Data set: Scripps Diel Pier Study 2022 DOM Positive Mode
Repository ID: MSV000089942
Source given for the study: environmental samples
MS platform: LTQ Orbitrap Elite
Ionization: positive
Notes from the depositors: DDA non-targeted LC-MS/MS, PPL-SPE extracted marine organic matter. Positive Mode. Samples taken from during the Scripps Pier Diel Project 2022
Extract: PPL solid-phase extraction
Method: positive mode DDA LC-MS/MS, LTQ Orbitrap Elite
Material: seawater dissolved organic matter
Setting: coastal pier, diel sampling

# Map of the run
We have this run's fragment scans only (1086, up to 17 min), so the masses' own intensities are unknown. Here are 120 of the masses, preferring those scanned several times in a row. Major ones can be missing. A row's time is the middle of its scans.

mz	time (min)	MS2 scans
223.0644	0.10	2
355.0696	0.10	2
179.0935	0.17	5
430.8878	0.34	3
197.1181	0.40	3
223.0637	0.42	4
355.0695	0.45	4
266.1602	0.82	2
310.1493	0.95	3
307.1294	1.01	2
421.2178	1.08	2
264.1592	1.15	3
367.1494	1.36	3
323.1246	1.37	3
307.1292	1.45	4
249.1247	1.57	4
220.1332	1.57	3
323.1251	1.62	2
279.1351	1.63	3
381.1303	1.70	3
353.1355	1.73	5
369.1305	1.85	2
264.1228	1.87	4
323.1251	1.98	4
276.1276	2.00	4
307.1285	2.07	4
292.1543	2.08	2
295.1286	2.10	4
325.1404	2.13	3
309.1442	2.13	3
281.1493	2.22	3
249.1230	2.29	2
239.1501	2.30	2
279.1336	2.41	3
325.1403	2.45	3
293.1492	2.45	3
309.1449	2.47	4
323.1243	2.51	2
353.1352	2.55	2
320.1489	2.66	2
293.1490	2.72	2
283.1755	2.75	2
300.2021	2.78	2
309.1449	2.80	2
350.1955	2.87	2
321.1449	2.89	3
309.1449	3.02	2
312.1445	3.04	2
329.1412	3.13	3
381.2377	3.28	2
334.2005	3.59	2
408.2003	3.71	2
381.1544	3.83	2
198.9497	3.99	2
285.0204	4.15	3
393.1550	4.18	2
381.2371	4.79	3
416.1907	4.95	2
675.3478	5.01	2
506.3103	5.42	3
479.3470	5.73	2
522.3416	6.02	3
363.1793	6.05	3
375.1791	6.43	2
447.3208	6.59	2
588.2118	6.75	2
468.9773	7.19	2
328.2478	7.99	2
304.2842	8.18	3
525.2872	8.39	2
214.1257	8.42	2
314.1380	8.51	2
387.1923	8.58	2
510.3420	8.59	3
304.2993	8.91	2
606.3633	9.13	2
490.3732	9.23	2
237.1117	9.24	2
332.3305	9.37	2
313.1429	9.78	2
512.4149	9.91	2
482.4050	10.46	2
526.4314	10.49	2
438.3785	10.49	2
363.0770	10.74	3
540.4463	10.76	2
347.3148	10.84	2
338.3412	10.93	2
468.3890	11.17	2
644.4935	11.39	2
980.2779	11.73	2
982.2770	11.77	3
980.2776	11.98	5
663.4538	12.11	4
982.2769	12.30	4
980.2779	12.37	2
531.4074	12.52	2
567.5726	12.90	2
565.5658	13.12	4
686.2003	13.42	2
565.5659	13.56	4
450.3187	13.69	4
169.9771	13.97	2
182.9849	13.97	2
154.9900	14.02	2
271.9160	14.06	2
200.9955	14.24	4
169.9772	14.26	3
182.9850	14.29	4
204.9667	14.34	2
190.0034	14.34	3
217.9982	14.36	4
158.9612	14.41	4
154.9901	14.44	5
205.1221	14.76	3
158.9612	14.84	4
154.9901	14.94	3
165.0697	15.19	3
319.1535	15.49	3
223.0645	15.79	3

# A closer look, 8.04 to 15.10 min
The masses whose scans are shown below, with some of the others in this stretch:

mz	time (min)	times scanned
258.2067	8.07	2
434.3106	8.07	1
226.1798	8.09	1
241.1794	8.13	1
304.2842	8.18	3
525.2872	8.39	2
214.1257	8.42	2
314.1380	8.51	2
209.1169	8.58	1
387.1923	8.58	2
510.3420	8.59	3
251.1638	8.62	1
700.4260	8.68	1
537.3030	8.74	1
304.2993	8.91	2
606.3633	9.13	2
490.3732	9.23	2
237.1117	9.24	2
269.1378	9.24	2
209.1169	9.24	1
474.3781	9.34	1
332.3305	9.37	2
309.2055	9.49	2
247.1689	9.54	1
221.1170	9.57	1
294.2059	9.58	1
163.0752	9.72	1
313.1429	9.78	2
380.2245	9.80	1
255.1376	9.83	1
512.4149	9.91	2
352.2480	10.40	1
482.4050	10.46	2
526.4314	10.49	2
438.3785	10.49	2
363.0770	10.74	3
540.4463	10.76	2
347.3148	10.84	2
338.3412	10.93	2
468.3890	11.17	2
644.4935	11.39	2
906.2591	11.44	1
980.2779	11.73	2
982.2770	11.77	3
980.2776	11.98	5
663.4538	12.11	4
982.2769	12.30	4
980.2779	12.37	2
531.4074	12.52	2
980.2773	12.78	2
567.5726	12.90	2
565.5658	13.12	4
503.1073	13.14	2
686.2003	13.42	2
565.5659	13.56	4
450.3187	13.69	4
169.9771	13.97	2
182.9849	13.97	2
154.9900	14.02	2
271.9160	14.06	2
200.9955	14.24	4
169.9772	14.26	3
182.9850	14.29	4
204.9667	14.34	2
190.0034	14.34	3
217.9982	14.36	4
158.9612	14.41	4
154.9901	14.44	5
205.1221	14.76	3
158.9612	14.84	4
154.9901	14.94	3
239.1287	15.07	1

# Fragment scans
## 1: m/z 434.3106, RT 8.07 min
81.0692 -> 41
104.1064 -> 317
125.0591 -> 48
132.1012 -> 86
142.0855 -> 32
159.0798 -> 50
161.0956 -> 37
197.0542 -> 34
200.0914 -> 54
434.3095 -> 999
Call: Ranked ion formulas (unconfirmed): C22H44NO7+, score 0.71. If C22H44NO7+: fragments: 200.0914 C9H14NO4+, 159.0798 C11H11O+, 125.0591 C7H9O2+, 81.0692 C6H9+. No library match.

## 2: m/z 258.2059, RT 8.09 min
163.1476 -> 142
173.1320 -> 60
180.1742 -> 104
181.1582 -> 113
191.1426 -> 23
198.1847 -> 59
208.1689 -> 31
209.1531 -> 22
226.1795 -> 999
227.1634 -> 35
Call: Fragment formulas: 226.1795 C13H24NO2+, 198.1847 C12H24NO+, 181.1582 C12H21O+, 180.1742 C12H22N+, 173.1320 C13H17+, 163.1476 C12H19+. Ion C14H28NO3+, likely [M+H]+ of C14H27NO3; structure open. Class: Fatty Acyls.
Structure candidates for C14H27NO3 [M+H]+, most likely first:
COC(=O)CCCCCCCCCCCC(N)=O (in silico): 0.08
14-amino-14-oxotetradecanoic acid, NC(=O)CCCCCCCCCCCCC(=O)O (in silico): 0.03
none of these: 0.89

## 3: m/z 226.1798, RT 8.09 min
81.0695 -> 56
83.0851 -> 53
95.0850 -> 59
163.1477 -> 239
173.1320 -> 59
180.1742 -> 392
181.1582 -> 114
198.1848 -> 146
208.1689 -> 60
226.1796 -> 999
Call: Fragment formulas: 180.1742 C12H22N+, 163.1477 C12H19+. The ion is C13H24NO2+.

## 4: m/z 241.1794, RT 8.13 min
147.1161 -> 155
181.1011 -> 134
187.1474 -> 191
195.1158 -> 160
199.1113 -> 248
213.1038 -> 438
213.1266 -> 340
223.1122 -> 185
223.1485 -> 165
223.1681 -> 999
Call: Neutral losses: H2O to 223.1681, 3 H2O to 187.1474. Assigned product ions: 223.1681 C14H23O2+, 187.1474 C14H19+. The ion is C14H25O3+.

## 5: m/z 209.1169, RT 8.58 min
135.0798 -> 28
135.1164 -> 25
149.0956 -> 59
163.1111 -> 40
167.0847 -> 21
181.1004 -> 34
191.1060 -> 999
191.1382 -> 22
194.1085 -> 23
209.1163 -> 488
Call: Assigned ions: 191.1060 C12H15O2+, 163.1111 C11H15O+, 149.0956 C10H13O+. Ion C12H17O3+, likely [M+H]+ of C12H16O3; structure open.

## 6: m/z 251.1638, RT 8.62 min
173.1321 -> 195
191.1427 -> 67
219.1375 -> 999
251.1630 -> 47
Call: Assigned product ions: 219.1375 C14H19O2+, 191.1427 C13H19O+, 173.1321 C13H17+. Ion C15H23O3+, likely [M+H]+ of C15H22O3; structure open.
Structure candidates for C15H22O3 [M+H]+, most likely first:
C=C1C2CCC(C)(C)C1CCC(=O)C2C(=O)OC: 0.06
3-(2-adamantyl)-2-(methoxymethyl)prop-2-enoic acid, COCC(=CC1C2CC3CC(C2)CC1C3)C(=O)O: 0.04
none of these: 0.90

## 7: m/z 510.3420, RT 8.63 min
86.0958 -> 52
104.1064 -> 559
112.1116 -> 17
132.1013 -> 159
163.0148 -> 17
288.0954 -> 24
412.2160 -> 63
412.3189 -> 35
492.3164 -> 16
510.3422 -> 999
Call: Assigned product ions: 132.1013 C6H14NO2+, 104.1064 C5H14NO+, 86.0958 C5H12N+. [M+H]+ of C28H47NO7; probably LDGCC 18:4, CCC=CCC=CCC=CCC=CCCCCC(=O)OCC(O)COC(OCC[N+](C)(C)C)C(=O)[O-] or a near isomer.
Structure candidates for C28H47NO7 [M+H]+, most likely first:
LDGCC 18:4, CCC=CCC=CCC=CCC=CCCCCC(=O)OCC(O)COC(OCC[N+](C)(C)C)C(=O)[O-]: 0.36
none of these: 0.64

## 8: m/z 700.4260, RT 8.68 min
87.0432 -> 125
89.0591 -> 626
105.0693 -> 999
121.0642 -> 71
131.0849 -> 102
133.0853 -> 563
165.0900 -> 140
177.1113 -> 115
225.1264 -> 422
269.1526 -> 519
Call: Fragments: 269.1526 C18H21O2+, 133.0853 C6H13O3+, 105.0693 C8H9+, 89.0591 C4H9O2+. Ion C36H62NO12+, likely [M+NH4]+ of C36H58O12; structure open.

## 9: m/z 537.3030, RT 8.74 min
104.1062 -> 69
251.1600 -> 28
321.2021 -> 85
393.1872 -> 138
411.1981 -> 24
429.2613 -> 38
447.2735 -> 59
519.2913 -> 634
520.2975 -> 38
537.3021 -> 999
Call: Ion C27H46NaO9+, likely [M+Na]+ of C27H46O9; structure open.

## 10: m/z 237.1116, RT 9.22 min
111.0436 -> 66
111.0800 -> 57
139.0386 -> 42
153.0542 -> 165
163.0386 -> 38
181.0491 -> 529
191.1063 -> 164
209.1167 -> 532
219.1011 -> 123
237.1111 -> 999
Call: Assigned product ions: 209.1167 C12H17O3+, 191.1063 C12H15O2+, 181.0491 C9H9O4+, 153.0542 C8H9O3+. The ion is C13H17O4+.

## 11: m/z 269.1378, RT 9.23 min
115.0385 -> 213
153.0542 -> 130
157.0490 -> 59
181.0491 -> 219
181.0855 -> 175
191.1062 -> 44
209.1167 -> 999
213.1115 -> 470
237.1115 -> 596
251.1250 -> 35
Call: Assigned ions: 237.1115 C13H17O4+, 209.1167 C12H17O3+. The ion is C14H21O5+.

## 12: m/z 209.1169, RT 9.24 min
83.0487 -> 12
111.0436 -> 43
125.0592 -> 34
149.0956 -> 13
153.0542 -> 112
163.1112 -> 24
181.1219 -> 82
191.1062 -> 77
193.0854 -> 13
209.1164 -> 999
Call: Peaks explained: 191.1062 C12H15O2+, 181.1219 C11H17O2+, 163.1112 C11H15O+, 153.0542 C8H9O3+, 125.0592 C7H9O2+, 111.0436 C6H7O2+. The ion is C12H17O3+.

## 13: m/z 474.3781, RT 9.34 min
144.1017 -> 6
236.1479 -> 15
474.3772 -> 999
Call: The ion is C26H52NO6+. Class: Carboxylic acids and derivatives.

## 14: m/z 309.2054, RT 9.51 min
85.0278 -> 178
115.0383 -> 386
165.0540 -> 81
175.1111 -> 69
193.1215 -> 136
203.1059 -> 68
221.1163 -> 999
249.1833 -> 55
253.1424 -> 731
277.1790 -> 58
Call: Peaks explained: 253.1424 C14H21O4+, 221.1163 C13H17O3+. The ion is C18H29O4+.

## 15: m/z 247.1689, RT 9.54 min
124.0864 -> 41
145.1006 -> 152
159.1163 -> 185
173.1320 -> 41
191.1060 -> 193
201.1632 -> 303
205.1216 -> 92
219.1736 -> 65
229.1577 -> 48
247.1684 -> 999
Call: Fragments: 219.1736 C15H23O+, 205.1216 C13H17O2+, 201.1632 C15H21+, 191.1060 C12H15O2+, 159.1163 C12H15+, 145.1006 C11H13+. The ion is C16H23O2+.

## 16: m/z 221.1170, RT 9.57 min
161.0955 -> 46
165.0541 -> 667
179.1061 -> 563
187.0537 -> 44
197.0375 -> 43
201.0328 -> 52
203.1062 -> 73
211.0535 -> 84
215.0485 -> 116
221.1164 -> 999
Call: Neutral losses: H2O to 203.1062, C2H2O to 179.1061, C4H8 to 165.0541. Assigned ions: 179.1061 C11H15O2+, 165.0541 C9H9O3+. Ion C13H17O3+, likely [M+H]+ of C13H16O3; structure open.

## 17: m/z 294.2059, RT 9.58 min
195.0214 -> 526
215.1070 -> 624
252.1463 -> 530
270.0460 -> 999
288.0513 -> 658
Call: The ion is C17H28NO3+.

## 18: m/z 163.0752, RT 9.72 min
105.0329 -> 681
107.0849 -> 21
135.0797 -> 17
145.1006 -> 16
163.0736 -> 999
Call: Ion C10H11O2+, likely [M+H]+ of C10H10O2; structure open.
Structure candidates for C10H10O2 [M+H]+, most likely first:
3-methyl-2,4-benzodioxepine, CC1OC=c2ccccc2=CO1: 0.28
Allyl benzoate, C=CCOC(=O)c1ccccc1: 0.14
Benzoylacetone, CC(=O)CC(=O)c1ccccc1: 0.09
none of these: 0.49

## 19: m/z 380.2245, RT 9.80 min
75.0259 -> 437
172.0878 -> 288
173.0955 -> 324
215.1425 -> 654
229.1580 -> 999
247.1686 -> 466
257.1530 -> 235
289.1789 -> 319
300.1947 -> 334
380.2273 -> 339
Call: Fragments: 247.1686 C16H23O2+, 229.1580 C16H21O+, 215.1425 C15H19O+. Ion formula probably C21H34NO3S+.

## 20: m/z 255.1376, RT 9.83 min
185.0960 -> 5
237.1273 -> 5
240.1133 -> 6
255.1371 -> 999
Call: Assigned ions: 237.1273 C17H17O+, 185.0960 C13H13O+. Ion C17H19O2+, likely [M+H]+ of C17H18O2; structure open.
Structure candidates for C17H18O2 [M+H]+, most likely first:
6-hydroxy-1,1,7-trimethyl-3,4-dihydrophenanthren-2-one, Cc1cc2ccc3c(c2cc1O)CCC(=O)C3(C)C: 0.13
none of these: 0.87

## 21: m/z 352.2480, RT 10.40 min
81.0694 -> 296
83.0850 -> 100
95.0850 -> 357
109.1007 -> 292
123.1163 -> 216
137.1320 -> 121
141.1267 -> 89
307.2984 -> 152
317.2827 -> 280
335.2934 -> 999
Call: The ion is C20H34NO4+. This scan alone may not settle the call.

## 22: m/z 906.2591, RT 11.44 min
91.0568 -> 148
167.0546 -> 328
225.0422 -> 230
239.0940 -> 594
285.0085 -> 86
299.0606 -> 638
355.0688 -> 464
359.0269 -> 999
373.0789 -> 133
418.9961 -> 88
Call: Likely siloxane background ion.

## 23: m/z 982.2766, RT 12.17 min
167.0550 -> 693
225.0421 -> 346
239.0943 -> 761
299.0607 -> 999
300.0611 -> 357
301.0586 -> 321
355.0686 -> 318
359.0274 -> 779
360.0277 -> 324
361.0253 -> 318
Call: Likely siloxane background ion.

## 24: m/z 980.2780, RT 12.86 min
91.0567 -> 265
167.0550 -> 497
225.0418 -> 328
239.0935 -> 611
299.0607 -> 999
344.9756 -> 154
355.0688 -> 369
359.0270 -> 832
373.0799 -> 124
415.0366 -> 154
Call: Likely siloxane background ion.

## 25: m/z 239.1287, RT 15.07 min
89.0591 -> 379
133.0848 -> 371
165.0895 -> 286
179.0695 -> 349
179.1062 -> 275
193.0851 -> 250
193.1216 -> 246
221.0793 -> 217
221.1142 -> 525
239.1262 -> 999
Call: Neutral losses: C2H4O2 to 179.1062. Fragments with one fitting formula: 133.0848 C6H13O3+, 89.0591 C4H9O2+. Often a marker: 133.0848 (polyethylene glycol unit), 89.0591 (polyethylene glycol unit); isomers are possible. No confident formula. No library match.

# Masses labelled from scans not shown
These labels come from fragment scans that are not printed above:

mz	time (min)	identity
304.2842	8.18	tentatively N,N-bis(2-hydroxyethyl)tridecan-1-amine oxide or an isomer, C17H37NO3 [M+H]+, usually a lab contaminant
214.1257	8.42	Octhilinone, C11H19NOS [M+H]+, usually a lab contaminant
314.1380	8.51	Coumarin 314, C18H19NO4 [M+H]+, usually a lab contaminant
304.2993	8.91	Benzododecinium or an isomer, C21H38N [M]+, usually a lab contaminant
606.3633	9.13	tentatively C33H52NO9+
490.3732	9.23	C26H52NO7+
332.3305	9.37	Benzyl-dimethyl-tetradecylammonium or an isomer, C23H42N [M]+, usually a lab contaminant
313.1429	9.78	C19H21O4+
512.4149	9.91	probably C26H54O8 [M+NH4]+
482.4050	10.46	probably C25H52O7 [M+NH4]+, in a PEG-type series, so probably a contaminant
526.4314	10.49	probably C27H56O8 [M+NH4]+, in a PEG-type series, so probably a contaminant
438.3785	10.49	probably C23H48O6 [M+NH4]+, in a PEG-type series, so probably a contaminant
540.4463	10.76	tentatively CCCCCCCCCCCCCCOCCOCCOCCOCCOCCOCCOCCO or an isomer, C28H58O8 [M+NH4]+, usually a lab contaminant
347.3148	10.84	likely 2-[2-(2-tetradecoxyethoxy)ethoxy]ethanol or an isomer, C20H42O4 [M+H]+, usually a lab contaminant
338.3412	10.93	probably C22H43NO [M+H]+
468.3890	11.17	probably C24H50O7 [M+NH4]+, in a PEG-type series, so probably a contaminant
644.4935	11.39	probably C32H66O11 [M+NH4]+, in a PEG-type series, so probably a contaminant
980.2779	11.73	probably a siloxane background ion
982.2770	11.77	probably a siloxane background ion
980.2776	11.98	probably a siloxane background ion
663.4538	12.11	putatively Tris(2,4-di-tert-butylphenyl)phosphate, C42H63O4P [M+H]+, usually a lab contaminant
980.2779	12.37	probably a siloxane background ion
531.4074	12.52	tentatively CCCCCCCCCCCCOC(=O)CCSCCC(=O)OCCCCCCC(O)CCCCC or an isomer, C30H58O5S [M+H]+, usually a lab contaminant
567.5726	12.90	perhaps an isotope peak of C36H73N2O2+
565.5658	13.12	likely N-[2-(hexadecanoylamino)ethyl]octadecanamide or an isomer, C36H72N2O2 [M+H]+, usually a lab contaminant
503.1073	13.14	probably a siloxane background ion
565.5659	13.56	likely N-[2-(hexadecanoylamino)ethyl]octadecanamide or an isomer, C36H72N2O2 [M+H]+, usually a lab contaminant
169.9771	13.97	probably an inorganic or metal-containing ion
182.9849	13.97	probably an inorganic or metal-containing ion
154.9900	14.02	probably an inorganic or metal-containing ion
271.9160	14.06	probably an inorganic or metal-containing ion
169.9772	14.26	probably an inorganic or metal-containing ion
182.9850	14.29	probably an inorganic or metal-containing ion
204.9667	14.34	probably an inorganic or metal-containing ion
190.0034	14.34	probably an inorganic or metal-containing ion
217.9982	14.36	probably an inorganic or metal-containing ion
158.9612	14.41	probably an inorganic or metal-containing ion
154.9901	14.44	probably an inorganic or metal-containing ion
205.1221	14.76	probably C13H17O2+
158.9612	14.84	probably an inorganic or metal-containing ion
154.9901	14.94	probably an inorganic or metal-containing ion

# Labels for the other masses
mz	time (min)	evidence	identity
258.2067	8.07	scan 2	probably C14H27NO3 [M+H]+
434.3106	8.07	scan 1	unlabelled
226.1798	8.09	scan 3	C13H24NO2+
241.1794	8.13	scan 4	probably C14H25O3+
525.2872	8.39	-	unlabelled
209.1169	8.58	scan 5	probably C12H16O3 [M+H]+
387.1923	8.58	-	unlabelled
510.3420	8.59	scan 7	likely LDGCC 18:4 or an isomer, C28H47NO7 [M+H]+
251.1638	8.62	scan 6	probably C15H22O3 [M+H]+
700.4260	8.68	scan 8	probably C36H58O12 [M+NH4]+
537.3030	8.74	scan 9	probably C27H46O9 [M+Na]+
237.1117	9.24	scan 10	C13H17O4+
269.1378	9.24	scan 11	C14H21O5+
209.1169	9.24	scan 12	C12H17O3+
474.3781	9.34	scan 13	C26H52NO6+
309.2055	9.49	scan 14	C18H29O4+
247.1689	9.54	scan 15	C16H23O2+
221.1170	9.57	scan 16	probably C13H16O3 [M+H]+
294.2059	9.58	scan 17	probably C17H28NO3+
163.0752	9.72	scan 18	probably C10H10O2 [M+H]+
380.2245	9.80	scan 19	tentatively C21H34NO3S+
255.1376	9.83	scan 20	probably C17H18O2 [M+H]+
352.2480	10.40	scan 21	probably C20H34NO4+
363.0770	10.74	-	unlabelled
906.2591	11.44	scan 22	probably a siloxane background ion
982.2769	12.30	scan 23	probably a siloxane background ion
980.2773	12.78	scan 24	probably a siloxane background ion
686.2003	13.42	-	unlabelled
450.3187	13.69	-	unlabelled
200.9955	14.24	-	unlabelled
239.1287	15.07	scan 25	unlabelled